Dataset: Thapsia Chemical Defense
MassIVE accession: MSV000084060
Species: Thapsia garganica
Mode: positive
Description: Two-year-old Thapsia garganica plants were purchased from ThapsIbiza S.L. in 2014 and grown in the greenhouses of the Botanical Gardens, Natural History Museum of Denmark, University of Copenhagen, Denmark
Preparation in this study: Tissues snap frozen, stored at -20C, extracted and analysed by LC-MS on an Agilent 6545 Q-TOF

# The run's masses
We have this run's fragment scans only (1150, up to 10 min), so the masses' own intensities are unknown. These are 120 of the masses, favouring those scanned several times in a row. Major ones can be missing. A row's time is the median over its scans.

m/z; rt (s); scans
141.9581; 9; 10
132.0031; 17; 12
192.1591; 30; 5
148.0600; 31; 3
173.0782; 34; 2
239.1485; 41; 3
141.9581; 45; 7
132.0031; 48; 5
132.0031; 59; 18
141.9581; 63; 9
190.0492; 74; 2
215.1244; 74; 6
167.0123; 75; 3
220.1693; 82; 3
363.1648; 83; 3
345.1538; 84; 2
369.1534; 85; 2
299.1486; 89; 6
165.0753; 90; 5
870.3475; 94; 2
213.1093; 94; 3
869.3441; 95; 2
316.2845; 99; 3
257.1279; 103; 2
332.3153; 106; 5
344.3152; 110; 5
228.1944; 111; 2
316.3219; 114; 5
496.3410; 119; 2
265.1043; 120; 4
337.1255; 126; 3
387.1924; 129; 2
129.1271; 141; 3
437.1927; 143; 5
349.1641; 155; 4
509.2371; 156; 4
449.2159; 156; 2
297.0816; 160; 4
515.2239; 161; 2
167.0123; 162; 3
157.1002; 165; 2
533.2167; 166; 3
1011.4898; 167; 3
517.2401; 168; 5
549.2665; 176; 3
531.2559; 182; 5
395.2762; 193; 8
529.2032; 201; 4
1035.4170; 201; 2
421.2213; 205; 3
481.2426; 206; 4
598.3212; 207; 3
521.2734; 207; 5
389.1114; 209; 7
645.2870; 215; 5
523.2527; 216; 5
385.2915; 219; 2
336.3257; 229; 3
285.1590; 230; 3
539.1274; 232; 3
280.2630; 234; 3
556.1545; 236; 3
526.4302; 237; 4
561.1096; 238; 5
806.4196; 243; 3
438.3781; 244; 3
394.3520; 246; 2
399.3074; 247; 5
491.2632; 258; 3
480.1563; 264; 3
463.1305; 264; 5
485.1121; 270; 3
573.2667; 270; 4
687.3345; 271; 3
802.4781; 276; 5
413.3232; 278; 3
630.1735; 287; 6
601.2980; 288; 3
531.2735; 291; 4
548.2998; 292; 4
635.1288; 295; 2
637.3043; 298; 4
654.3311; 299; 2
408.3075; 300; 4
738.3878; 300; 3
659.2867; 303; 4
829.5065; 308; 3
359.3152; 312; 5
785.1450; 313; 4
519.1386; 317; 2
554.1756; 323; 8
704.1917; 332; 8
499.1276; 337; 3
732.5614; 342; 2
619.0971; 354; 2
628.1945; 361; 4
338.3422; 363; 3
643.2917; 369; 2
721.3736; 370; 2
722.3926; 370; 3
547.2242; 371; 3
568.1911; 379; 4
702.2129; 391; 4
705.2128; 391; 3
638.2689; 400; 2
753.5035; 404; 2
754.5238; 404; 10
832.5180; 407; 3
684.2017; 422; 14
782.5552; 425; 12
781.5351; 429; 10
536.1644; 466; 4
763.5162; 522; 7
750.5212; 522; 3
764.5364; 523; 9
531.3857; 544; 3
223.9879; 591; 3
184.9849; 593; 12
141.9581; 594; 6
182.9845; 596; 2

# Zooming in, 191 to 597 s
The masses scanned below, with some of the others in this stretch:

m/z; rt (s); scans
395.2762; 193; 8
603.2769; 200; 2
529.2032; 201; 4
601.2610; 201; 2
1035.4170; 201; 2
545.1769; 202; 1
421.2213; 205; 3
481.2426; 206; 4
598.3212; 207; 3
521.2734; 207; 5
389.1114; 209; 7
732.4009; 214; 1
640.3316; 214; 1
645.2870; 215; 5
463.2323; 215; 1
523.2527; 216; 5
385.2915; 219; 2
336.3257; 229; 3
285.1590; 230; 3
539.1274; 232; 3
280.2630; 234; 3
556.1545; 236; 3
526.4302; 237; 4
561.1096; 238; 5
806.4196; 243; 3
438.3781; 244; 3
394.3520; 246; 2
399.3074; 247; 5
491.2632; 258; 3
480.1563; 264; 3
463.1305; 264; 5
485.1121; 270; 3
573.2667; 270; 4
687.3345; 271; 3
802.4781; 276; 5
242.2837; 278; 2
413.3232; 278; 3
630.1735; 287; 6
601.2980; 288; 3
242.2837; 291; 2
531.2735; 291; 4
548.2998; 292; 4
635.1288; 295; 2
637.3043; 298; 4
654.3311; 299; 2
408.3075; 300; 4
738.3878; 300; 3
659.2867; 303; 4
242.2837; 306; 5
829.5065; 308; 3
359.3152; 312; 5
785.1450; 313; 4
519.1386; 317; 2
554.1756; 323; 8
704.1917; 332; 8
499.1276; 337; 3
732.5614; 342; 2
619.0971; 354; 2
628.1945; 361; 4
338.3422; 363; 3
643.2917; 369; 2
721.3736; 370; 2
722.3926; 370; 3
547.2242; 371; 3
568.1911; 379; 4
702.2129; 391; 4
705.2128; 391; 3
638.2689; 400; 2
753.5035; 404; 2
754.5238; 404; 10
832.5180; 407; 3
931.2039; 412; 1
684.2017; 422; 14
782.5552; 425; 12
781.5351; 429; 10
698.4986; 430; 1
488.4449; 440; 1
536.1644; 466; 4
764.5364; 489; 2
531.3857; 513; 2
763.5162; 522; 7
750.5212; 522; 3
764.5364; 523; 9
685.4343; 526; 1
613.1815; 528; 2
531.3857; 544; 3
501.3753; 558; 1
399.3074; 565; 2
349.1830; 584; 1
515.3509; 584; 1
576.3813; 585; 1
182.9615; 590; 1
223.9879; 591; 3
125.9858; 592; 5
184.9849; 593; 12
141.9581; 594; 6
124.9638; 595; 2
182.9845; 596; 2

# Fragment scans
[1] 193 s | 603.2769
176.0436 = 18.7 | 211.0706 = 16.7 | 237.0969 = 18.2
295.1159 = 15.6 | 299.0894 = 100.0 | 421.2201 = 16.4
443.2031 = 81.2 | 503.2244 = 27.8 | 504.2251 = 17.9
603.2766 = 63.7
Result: Tentatively CC=C(C)C(=O)OC1C(C)=C2C(C1OC(=O)CCCCCCC)C(C)(OC(C)=O)CC(O)C1(O)C2OC(=O)C1(C)O (C30H44O11, [M+Na]+). Likely class: Carboxylic acids and derivatives.
Peak assignments:
m/z 176.0436 C8H9NaO3+•
m/z 237.0969 C9H17O7+
m/z 603.2766 C30H44NaO11+ (precursor)
Possible structures for C30H44O11 [M+Na]+ (probability):
CC=C(C)C(=O)OC1C(C)=C2C(C1OC(=O)CCCCCCC)C(C)(OC(C)=O)CC(O)C1(O)C2OC(=O)C1(C)O 0.59
CC=C(C)C(=O)OC1C(C)=C2C(C1OC(=O)CCCCCCC)C(C)(OC(C)=O)CC1OC(=O)C(C)(O)C1(O)C2O 0.07
something else 0.34

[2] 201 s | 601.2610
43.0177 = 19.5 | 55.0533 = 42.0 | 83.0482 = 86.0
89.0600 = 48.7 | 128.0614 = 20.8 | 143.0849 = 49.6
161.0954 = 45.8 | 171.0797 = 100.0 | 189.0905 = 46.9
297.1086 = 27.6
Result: Likely formula C30H42O11 ([M+Na]+, ion C30H42NaO11+). A better scan would help confirm this.
Peak assignments:
m/z 43.0177 C2H3O+
m/z 55.0533 C4H7+
m/z 83.0482 C5H7O+
m/z 89.0600 C4H9O2+
m/z 128.0614 C10H8+•
m/z 143.0849 C11H11+
m/z 161.0954 C11H13O+
m/z 171.0797 C12H11O+
m/z 189.0905 C12H13O2+
m/z 297.1086 C16H18NaO4+

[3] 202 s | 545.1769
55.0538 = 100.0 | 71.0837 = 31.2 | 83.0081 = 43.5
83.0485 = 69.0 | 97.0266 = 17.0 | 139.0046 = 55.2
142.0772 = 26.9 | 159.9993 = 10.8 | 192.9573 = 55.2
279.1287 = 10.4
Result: Ion formula probably C26H34KO10+. This ion alone may not settle the call.

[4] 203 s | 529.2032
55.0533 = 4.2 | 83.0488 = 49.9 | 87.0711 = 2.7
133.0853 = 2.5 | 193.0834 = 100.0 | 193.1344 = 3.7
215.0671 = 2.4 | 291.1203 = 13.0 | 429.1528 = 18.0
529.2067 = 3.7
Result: Likely Neohelmanthicin A, CC=C(C)C(=O)OC(c1cc(OC)c2c(c1)OCO2)C(C)OC(=O)C(C)(O)C(C)OC(=O)C(C)=CC (C26H34O10, [M+Na]+). Likely class: Benzodioxoles.
Peak assignments:
m/z 55.0533 C4H7+ from *C(C)=CC
m/z 83.0488 C5H7O+ from *C(=O)C(C)=CC
m/z 193.0834 C9H14NaO3+
m/z 529.2067 C26H34NaO10+ (precursor)
Possible structures for C26H34O10 [M+Na]+ (probability):
Neohelmanthicin A, CC=C(C)C(=O)OC(c1cc(OC)c2c(c1)OCO2)C(C)OC(=O)C(C)(O)C(C)OC(=O)C(C)=CC 0.72
CC=C(C)C(=O)OC(c1cc(OC)c2c(c1)OCO2)C(C)OC(=O)C(C)(OC(=O)C(C)=CC)C(C)O 0.03
something else 0.25

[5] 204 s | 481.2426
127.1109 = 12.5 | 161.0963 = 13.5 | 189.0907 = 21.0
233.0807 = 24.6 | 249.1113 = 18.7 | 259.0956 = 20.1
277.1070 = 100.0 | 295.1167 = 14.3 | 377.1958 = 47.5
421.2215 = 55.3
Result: Ion formula probably C25H37O9+. Possibly formed in the source.
Peak assignments:
m/z 127.1109 C8H15O+
m/z 161.0963 C11H13O+
m/z 189.0907 C12H13O2+
m/z 233.0807 C13H13O4+
m/z 249.1113 C14H17O4+
m/z 259.0956 C15H15O4+
m/z 277.1070 C15H17O5+
m/z 295.1167 C15H19O6+ (loss of C10H18O3)
m/z 377.1958 C21H29O6+ (loss of C4H8O3)
m/z 421.2215 C23H33O7+ (loss of C2H4O2)

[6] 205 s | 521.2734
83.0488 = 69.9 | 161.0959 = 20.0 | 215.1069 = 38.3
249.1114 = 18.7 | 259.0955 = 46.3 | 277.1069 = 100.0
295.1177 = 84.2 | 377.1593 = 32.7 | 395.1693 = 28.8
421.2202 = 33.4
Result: Likely formula C28H40O9 ([M+H]+, ion C28H41O9+).
Peak assignments:
m/z 83.0488 C5H7O+
m/z 161.0959 C11H13O+
m/z 215.1069 C14H15O2+
m/z 249.1114 C14H17O4+
m/z 259.0955 C15H15O4+
m/z 277.1069 C15H17O5+
m/z 295.1177 C15H19O6+
m/z 377.1593 C20H25O7+ (loss of C8H16O2)
m/z 395.1693 C20H27O8+ (loss of C8H14O)
m/z 421.2202 C23H33O7+ (loss of C5H8O2)

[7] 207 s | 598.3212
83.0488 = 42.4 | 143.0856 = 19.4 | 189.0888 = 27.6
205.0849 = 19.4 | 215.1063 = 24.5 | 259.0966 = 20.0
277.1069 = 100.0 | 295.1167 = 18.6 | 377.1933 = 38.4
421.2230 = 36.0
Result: [M+NH4]+ of C30H44O11; a weak lead is CC=C(C)C(=O)OC1C(C)=C2C(C1OC(=O)CCCCCCC)C(C)(OC(C)=O)CC(O)C1(O)C2OC(=O)C1(C)O or something close to it. Likely class: Carboxylic acids and derivatives.
Peak assignments:
m/z 83.0488 C5H7O+
m/z 143.0856 C11H11+
m/z 205.0849 C12H13O3+
m/z 215.1063 C14H15O2+
m/z 259.0966 C15H15O4+
m/z 277.1069 C15H17O5+
m/z 295.1167 C15H19O6+
m/z 377.1933 C21H29O6+
m/z 421.2230 C23H33O7+ (loss of C7H15NO4)
Possible structures for C30H44O11 [M+NH4]+ (probability):
CC=C(C)C(=O)OC1C(C)=C2C(C1OC(=O)CCCCCCC)C(C)(OC(C)=O)CC(O)C1(O)C2OC(=O)C1(C)O 0.38
CC=C(C)C(=O)OC1C(C)=C2C(C1OC(=O)CCCCCCC)C(C)(OC(C)=O)CC1OC(=O)C(C)(O)C1(O)C2O 0.16
something else 0.46

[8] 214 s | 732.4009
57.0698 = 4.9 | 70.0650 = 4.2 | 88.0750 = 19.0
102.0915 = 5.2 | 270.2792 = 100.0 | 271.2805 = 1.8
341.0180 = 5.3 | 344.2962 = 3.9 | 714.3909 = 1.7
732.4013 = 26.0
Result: Ranked ion formulas (unconfirmed): C32H62NO17+ 0.79. If C32H62NO17+: assigned ions: 270.2792 C17H36NO+, 102.0915 C5H12NO+, 88.0750 C4H10NO+, 70.0650 C4H8N+, 57.0698 C4H9+. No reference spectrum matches.

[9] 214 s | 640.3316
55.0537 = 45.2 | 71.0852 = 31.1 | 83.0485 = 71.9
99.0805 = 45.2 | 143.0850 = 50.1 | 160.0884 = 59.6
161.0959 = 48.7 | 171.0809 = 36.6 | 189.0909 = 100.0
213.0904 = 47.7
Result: [M+NH4]+ of C32H46O12; a weak lead is thapsigargicin, CC=C(C)C(=O)OC1C(C)=C2C(C1OC(=O)CCCCC)C(C)(OC(C)=O)CC(OC(=O)CCC)C1(O)C2OC(=O)C1(C)O or something close to it.
Peak assignments:
m/z 55.0537 C4H7+
m/z 71.0852 C5H11+
m/z 83.0485 C5H7O+
m/z 99.0805 C6H11O+
m/z 143.0850 C11H11+
m/z 160.0884 C11H12O+•
m/z 161.0959 C11H13O+
m/z 171.0809 C12H11O+
m/z 189.0909 C12H13O2+
m/z 213.0904 C14H13O2+
Possible structures for C32H46O12 [M+NH4]+ (probability):
thapsigargicin, CC=C(C)C(=O)OC1C(C)=C2C(C1OC(=O)CCCCC)C(C)(OC(C)=O)CC(OC(=O)CCC)C1(O)C2OC(=O)C1(C)O 0.38
CC=C(C)C(=O)OC1C(C)=C2C(C1OC(=O)CCCC)C(C)(OC(C)=O)CC(OC(=O)C(C)CC)C1(O)C2OC(=O)C1(C)O 0.07
something else 0.55

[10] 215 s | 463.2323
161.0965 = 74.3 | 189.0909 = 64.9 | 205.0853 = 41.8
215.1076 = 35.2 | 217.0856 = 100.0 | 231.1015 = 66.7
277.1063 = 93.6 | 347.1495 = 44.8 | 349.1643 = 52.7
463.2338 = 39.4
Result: Ion formula probably C25H35O8+. A better scan would help confirm this.
Peak assignments:
m/z 161.0965 C11H13O+
m/z 189.0909 C12H13O2+
m/z 205.0853 C12H13O3+
m/z 215.1076 C14H15O2+
m/z 217.0856 C13H13O3+
m/z 231.1015 C14H15O3+
m/z 277.1063 C15H17O5+ (loss of C10H18O3)
m/z 347.1495 C19H23O6+ (loss of C6H12O2)
m/z 349.1643 C19H25O6+ (loss of C6H10O2)
m/z 463.2338 C25H35O8+ (precursor)

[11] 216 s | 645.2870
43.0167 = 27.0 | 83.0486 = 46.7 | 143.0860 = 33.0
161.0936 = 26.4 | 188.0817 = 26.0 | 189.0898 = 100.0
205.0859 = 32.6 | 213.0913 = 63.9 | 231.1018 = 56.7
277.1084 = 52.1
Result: Comes out with scan 9, and together they fit one molecule, C32H46O12, as [M+NH4]+ there and [M+Na]+ here. [M+Na]+ of C32H46O12; a weak lead is thapsigargicin, CC=C(C)C(=O)OC1C(C)=C2C(C1OC(=O)CCCCC)C(C)(OC(C)=O)CC(OC(=O)CCC)C1(O)C2OC(=O)C1(C)O or something close to it. This ion alone may not settle the call.
Peak assignments:
m/z 43.0167 C2H3O+
m/z 83.0486 C5H7O+
m/z 143.0860 C11H11+
m/z 161.0936 C9H14NaO+
m/z 189.0898 C12H13O2+
m/z 205.0859 C12H13O3+
m/z 213.0913 C14H13O2+
m/z 231.1018 C14H15O3+
m/z 277.1084 C15H17O5+

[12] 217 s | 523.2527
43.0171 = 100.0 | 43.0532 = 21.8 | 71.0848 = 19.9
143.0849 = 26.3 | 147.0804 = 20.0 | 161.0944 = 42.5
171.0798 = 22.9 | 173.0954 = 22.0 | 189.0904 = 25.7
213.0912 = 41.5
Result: Likely formula C27H38O10 ([M+H]+, ion C27H39O10+).
Peak assignments:
m/z 43.0171 C2H3O+
m/z 43.0532 C3H7+
m/z 71.0848 C5H11+
m/z 143.0849 C11H11+
m/z 147.0804 C10H11O+
m/z 171.0798 C12H11O+
m/z 173.0954 C12H13O+
m/z 189.0904 C12H13O2+
m/z 213.0912 C14H13O2+

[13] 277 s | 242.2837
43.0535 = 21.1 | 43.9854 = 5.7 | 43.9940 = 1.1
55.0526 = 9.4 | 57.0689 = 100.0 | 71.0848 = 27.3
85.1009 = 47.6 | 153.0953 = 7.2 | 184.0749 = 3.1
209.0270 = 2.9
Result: Ion formula C16H36N+; adduct and structure open.
Peak assignments:
m/z 43.0535 C3H7+ (loss of C13H29N)
m/z 57.0689 C4H9+ (loss of C12H27N)
m/z 71.0848 C5H11+ (loss of C11H25N)
m/z 85.1009 C6H13+ (loss of C10H23N)

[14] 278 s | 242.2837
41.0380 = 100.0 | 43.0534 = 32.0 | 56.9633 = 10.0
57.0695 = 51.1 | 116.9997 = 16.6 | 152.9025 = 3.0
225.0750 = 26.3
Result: Ion formula C16H36N+; adduct and structure open. Likely class: Organonitrogen compounds.
Peak assignments:
m/z 41.0380 C3H5+
m/z 43.0534 C3H7+ (loss of C13H29N)
m/z 57.0695 C4H9+ (loss of C12H27N)

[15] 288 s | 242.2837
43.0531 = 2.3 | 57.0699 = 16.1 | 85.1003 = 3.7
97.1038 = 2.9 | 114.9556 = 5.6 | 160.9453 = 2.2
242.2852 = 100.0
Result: Ion formula C16H36N+; adduct and structure open. Likely class: Organonitrogen compounds.
Peak assignments:
m/z 43.0531 C3H7+ (loss of C13H29N)
m/z 57.0699 C4H9+ (loss of C12H27N)
m/z 85.1003 C6H13+ (loss of C10H23N)
m/z 242.2852 C16H36N+ (precursor)

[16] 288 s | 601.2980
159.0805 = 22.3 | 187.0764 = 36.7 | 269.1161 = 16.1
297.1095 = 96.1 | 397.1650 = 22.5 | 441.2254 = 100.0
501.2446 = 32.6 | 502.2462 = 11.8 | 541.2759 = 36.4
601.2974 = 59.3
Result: Likely formula C31H46O10 ([M+Na]+, ion C31H46NaO10+). Likely class: Carboxylic acids and derivatives.
Peak assignments:
m/z 159.0805 C11H11O+
m/z 541.2759 C29H42NaO8+ (loss of C2H4O2)
m/z 601.2974 C31H46NaO10+ (precursor)
Possible structures for C31H46O10 [M+Na]+ (probability):
CC=C(C)C(=O)OC1C(C)=C2C(C1OC(=O)CCCCCCC)C(C)(OC(C)=O)CC(C)C1(O)C2OC(=O)C1(C)O 0.07
CC=C(C)C(=O)OC1C(C)=C2C(C1OC(=O)CCCCCCC)C(C)(OC(C)=O)CC(O)C1(O)C2OC(=O)C1(C)C 0.05
something else 0.88

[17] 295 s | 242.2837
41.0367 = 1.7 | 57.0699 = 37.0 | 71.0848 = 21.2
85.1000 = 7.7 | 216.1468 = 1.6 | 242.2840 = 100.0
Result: Ion formula C16H36N+; adduct and structure open. Likely class: Organonitrogen compounds.
Peak assignments:
m/z 57.0699 C4H9+ (loss of C12H27N)
m/z 71.0848 C5H11+ (loss of C11H25N)
m/z 85.1000 C6H13+ (loss of C10H23N)
m/z 242.2840 C16H36N+ (precursor)

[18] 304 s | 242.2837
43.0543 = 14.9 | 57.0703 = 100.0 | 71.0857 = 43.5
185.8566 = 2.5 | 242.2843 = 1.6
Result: Ion formula C16H36N+; adduct and structure open. Likely class: Organonitrogen compounds.
Peak assignments:
m/z 43.0543 C3H7+ (loss of C13H29N)
m/z 57.0703 C4H9+ (loss of C12H27N)
m/z 71.0857 C5H11+ (loss of C11H25N)
m/z 242.2843 C16H36N+ (precursor)

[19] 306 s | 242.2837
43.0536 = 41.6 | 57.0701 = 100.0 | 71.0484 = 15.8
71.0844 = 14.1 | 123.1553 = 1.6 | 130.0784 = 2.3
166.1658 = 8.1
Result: Ion formula C16H36N+; adduct and structure open. Likely class: Organonitrogen compounds.
Peak assignments:
m/z 43.0536 C3H7+ (loss of C13H29N)
m/z 57.0701 C4H9+ (loss of C12H27N)
m/z 71.0844 C5H11+ (loss of C11H25N)

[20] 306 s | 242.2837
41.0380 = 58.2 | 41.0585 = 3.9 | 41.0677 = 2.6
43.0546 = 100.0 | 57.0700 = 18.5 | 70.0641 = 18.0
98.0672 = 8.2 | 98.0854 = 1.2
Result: Ion formula C16H36N+; adduct and structure open. Likely class: Organonitrogen compounds.
Peak assignments:
m/z 41.0380 C3H5+
m/z 43.0546 C3H7+ (loss of C13H29N)
m/z 57.0700 C4H9+ (loss of C12H27N)

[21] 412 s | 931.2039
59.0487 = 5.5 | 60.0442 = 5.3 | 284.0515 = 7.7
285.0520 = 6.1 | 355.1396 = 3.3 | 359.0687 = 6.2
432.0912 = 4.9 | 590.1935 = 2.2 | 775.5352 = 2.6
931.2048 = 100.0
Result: By mass alone: 60.0442 C2H6NO+, 59.0487 C3H7O+. No confident formula. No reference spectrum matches.

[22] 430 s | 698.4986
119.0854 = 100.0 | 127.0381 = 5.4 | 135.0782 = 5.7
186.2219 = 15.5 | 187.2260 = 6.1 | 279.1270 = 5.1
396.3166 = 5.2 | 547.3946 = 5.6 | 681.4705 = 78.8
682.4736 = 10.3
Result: Ion formula probably C42H68NO7+.
Peak assignments:
m/z 119.0854 C9H11+
m/z 127.0381 C6H7O3+
m/z 186.2219 C12H28N+
m/z 547.3946 C33H55O6+ (loss of C9H13NO)
m/z 681.4705 C42H65O7+ (loss of NH3)
Possible structures for C42H64O7 [M+NH4]+ (probability):
CCCCCCCCCCCCCCCCCC(=O)OCC(O)C1OC(c2ccc(C)c(C)c2)OC2COC(c3ccc(C)c(C)c3)OC21 0.33
something else 0.67

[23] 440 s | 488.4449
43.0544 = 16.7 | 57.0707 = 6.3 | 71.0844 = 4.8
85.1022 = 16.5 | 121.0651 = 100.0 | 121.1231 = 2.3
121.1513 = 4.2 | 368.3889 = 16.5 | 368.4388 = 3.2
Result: [M+H]+ of C32H57NO2; a weak lead is N-Tetracosanoyltyramine, CCCCCCCCCCCCCCCCCCCCCCCC(=O)NCCc1ccc(O)cc1 or something close to it.
Peak assignments:
m/z 43.0544 C3H7+
m/z 57.0707 C4H9+
m/z 71.0844 C5H11+
m/z 85.1022 C6H13+
m/z 121.0651 C8H9O+
m/z 368.3889 C24H50NO+ (loss of C8H8O)
Possible structures for C32H57NO2 [M+H]+ (probability):
N-Tetracosanoyltyramine, CCCCCCCCCCCCCCCCCCCCCCCC(=O)NCCc1ccc(O)cc1 0.35
N-(4-hydroxyphenyl)hexacosanamide, CCCCCCCCCCCCCCCCCCCCCCCCCC(=O)Nc1ccc(O)cc1 0.04
something else 0.61

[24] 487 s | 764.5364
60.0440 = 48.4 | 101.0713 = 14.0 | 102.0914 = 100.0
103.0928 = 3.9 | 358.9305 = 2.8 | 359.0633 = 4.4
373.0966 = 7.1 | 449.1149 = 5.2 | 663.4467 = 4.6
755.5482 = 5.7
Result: By mass alone: 101.0713 C4H9N2O+, 60.0440 C2H6NO+. No confident formula. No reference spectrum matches.

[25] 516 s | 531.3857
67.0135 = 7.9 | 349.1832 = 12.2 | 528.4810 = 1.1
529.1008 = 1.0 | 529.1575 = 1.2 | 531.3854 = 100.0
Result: Likely formula C27H56O8 ([M+Na]+, ion C27H56NaO8+). Likely class: Organooxygen compounds. This ion alone may not settle the call.
Peak assignments:
m/z 349.1832 C14H30NaO8+ (loss of C13H26)
m/z 531.3854 C27H56NaO8+ (precursor)

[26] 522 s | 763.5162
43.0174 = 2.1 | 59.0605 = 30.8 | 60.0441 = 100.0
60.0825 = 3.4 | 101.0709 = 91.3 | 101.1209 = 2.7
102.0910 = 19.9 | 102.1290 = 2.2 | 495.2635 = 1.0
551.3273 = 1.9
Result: By mass alone: 101.0709 C4H9N2O+, 60.0441 C2H6NO+, 59.0605 C2H7N2+. No confident formula. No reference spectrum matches.

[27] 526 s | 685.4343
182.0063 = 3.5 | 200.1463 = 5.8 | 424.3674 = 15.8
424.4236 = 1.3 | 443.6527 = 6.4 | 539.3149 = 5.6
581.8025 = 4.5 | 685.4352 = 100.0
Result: Ion formula C42H63NaO4P+; adduct and structure open. This ion alone may not settle the call.

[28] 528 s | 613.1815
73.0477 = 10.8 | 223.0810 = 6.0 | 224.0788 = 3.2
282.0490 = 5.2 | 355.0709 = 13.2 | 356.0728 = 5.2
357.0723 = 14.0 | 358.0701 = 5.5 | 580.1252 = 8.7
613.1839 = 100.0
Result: Likely siloxane background ion. A better scan would help confirm this.

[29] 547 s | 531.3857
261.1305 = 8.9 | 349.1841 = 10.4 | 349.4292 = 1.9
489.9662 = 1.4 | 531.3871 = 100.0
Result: Ion formula probably C27H56NaO8+. Likely class: Organooxygen compounds.
Peak assignments:
m/z 261.1305 C10H22NaO6+
m/z 349.1841 C14H30NaO8+ (loss of C13H26)
m/z 531.3871 C27H56NaO8+ (precursor)
Possible structures for C27H56O8 [M+Na]+ (probability):
CCCCCCCCCCCCCOCCOCCOCCOCCOCCOCCOCCO 0.27
CC(C)CCCCCCCCCCOCCOCCOCCOCCOCCOCCOCCO 0.06
CCCCC(CCCC)(CCCC)OCCOCCOCCOCCOCCOCCOCCO 0.03
something else 0.64

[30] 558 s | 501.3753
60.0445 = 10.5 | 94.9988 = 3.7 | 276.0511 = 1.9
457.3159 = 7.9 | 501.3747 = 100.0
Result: Ion formula probably C26H54NaO7+. A better scan would help confirm this.

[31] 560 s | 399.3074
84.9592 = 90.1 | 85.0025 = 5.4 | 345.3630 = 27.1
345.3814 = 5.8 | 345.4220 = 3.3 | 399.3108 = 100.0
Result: Ion formula probably C21H44NaO5+. A better scan would help confirm this. Much of the strong signal is not assigned to this ion.

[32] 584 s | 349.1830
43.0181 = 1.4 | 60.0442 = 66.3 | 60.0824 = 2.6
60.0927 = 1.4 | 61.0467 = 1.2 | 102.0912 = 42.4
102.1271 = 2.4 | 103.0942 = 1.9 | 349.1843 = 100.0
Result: By mass alone: 60.0442 C2H6NO+. No confident formula. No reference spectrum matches.

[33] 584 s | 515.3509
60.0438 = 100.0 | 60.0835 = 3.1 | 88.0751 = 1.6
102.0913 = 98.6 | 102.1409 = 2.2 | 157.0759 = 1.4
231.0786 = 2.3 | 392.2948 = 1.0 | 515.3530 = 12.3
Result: By mass alone: 60.0438 C2H6NO+. Ranked ion formulas (unconfirmed): C27H51N2O5S+ 0.40. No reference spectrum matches.

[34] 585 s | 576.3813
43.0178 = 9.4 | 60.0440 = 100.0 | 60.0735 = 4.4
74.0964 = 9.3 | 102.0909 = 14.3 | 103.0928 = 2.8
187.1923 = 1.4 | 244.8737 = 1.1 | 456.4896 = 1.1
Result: By mass alone: 74.0964 C4H12N+, 60.0440 C2H6NO+, 43.0178 C2H3O+. Ranked ion formulas (unconfirmed): C33H55NO5P+ 0.12. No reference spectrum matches.

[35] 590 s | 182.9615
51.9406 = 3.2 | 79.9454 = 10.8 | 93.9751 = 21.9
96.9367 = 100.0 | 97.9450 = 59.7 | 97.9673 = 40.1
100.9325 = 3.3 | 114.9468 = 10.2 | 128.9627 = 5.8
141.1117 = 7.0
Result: Likely inorganic or metal-containing ion.

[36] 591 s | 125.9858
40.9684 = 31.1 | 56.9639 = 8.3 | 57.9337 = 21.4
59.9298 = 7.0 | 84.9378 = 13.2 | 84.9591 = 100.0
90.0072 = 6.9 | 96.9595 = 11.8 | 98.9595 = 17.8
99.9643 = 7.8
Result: Likely inorganic or metal-containing ion. A better scan would help confirm this.

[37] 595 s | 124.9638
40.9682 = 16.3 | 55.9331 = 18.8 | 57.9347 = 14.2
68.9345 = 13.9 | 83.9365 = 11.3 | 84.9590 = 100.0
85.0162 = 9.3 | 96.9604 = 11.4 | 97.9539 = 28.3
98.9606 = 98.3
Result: Likely inorganic or metal-containing ion.

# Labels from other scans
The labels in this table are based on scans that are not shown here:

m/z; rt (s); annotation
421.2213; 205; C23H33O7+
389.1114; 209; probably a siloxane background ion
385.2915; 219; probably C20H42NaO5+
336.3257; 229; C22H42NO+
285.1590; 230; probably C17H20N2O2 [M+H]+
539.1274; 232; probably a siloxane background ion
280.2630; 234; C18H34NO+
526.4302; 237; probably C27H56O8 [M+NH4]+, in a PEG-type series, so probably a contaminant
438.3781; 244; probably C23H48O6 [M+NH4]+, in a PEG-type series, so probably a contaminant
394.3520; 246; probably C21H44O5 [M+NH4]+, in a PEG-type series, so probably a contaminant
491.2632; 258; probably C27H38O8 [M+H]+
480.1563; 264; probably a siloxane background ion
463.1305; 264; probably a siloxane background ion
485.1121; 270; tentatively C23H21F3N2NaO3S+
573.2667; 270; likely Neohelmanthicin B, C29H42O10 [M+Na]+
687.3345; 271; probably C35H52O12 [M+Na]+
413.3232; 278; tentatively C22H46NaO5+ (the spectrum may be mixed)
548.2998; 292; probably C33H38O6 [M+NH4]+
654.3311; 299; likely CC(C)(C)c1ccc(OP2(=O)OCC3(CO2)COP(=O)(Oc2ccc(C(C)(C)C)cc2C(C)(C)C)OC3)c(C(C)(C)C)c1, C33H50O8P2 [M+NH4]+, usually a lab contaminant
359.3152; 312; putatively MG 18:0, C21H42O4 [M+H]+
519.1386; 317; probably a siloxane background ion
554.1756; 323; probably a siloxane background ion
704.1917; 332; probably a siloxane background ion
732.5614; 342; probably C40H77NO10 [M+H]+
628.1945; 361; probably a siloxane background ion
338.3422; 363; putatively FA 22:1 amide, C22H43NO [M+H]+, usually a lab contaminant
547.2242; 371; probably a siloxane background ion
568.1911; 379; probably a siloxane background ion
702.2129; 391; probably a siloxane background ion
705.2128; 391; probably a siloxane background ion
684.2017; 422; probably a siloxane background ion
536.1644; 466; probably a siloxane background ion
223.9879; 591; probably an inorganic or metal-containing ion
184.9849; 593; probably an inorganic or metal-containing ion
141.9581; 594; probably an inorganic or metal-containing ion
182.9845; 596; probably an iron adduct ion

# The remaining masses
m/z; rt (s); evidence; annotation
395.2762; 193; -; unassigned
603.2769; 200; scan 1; tentatively CC=C(C)C(=O)OC1C(C)=C2C(C1OC(=O)CCCCCCC)C(C)(OC(C)=O)CC(O)C1(O)C2OC(=O)C1(C)O, C30H44O11 [M+Na]+
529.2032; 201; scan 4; likely Neohelmanthicin A, C26H34O10 [M+Na]+
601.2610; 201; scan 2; probably C30H42O11 [M+Na]+
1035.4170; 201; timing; probably [2M+Na]+ of the molecule that gives 529.2032 (likely Neohelmanthicin A)
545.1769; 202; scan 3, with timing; probably [M+K]+ of the molecule that gives 529.2032 (likely Neohelmanthicin A)
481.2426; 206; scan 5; tentatively C25H37O9+
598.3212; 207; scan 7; tentatively CC=C(C)C(=O)OC1C(C)=C2C(C1OC(=O)CCCCCCC)C(C)(OC(C)=O)CC(O)C1(O)C2OC(=O)C1(C)O or an isomer, C30H44O11 [M+NH4]+
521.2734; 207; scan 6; probably C28H40O9 [M+H]+
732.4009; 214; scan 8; unassigned
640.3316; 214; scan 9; tentatively thapsigargicin or an isomer, C32H46O12 [M+NH4]+
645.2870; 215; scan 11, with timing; probably [M+Na]+ of the molecule that gives 640.3316 (tentatively thapsigargicin or an isomer)
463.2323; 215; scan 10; tentatively C25H35O8+
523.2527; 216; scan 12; probably C27H38O10 [M+H]+
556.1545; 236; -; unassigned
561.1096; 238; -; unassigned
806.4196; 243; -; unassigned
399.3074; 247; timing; probably [M+Na]+ of the molecule that gives 394.3520 (C21H44O5), in a PEG-type series, so probably a contaminant
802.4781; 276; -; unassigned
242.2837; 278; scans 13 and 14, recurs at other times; C16H36N+ (perhaps background, or a peak's tail)
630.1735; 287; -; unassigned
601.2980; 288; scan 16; probably C31H46O10 [M+Na]+
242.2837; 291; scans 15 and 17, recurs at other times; C16H36N+ (perhaps background, or a peak's tail)
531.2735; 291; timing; probably [M+H]+ of the molecule that gives 548.2998 (C33H38O6)
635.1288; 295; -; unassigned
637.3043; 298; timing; probably [M+H]+ of the molecule that gives 654.3311 (C33H50O8P2), usually a lab contaminant
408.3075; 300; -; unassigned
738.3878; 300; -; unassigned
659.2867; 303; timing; probably [M+Na]+ of the molecule that gives 654.3311 (C33H50O8P2), usually a lab contaminant
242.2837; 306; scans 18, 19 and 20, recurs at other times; C16H36N+ (perhaps background, or a peak's tail)
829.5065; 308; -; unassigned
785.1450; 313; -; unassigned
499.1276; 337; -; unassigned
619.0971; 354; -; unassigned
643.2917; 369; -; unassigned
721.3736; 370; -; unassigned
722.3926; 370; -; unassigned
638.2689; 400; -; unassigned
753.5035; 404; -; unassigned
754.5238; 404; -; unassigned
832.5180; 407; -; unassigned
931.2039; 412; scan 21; unassigned
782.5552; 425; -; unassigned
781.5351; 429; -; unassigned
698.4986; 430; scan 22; tentatively C42H68NO7+
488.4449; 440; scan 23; tentatively N-Tetracosanoyltyramine or an isomer, C32H57NO2 [M+H]+
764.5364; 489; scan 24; unassigned
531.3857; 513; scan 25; probably C27H56O8 [M+Na]+
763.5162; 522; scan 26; unassigned
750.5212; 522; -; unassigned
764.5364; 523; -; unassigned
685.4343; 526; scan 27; probably C42H63NaO4P+
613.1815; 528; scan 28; probably a siloxane background ion
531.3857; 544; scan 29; tentatively C27H56NaO8+
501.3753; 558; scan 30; tentatively C26H54NaO7+
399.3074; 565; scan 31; tentatively C21H44NaO5+ (the spectrum may be mixed)
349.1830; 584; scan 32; unassigned
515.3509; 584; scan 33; unassigned
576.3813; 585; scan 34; unassigned
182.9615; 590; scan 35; probably an inorganic or metal-containing ion
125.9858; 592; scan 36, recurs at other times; probably an inorganic or metal-containing ion (perhaps background, or a peak's tail)
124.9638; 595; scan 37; probably an inorganic or metal-containing ion

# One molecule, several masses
- At 201 s, 3 masses probably come from one molecule, likely Neohelmanthicin A (C26H34O10): 529.2032 [M+Na]+, 545.1769 [M+K]+ and 1035.4170 [2M+Na]+.
- At 214 s, 2 masses probably come from one molecule, tentatively thapsigargicin or an isomer (C32H46O12): 640.3316 [M+NH4]+ and 645.2870 [M+Na]+.
- At 246 s, 2 masses probably come from one molecule, C21H44O5, in a PEG-type series, so probably a contaminant: 394.3520 [M+NH4]+ and 399.3074 [M+Na]+.
- At 292 s, 2 masses probably come from one molecule, C33H38O6: 548.2998 [M+NH4]+ and 531.2735 [M+H]+.
- At 299 s, 3 masses probably come from one molecule, likely CC(C)(C)c1ccc(OP2(=O)OCC3(CO2)COP(=O)(Oc2ccc(C(C)(C)C)cc2C(C)(C)C)OC3)c(C(C)(C)C)c1 (C33H50O8P2), usually a lab contaminant: 654.3311 [M+NH4]+, 637.3043 [M+H]+ and 659.2867 [M+Na]+.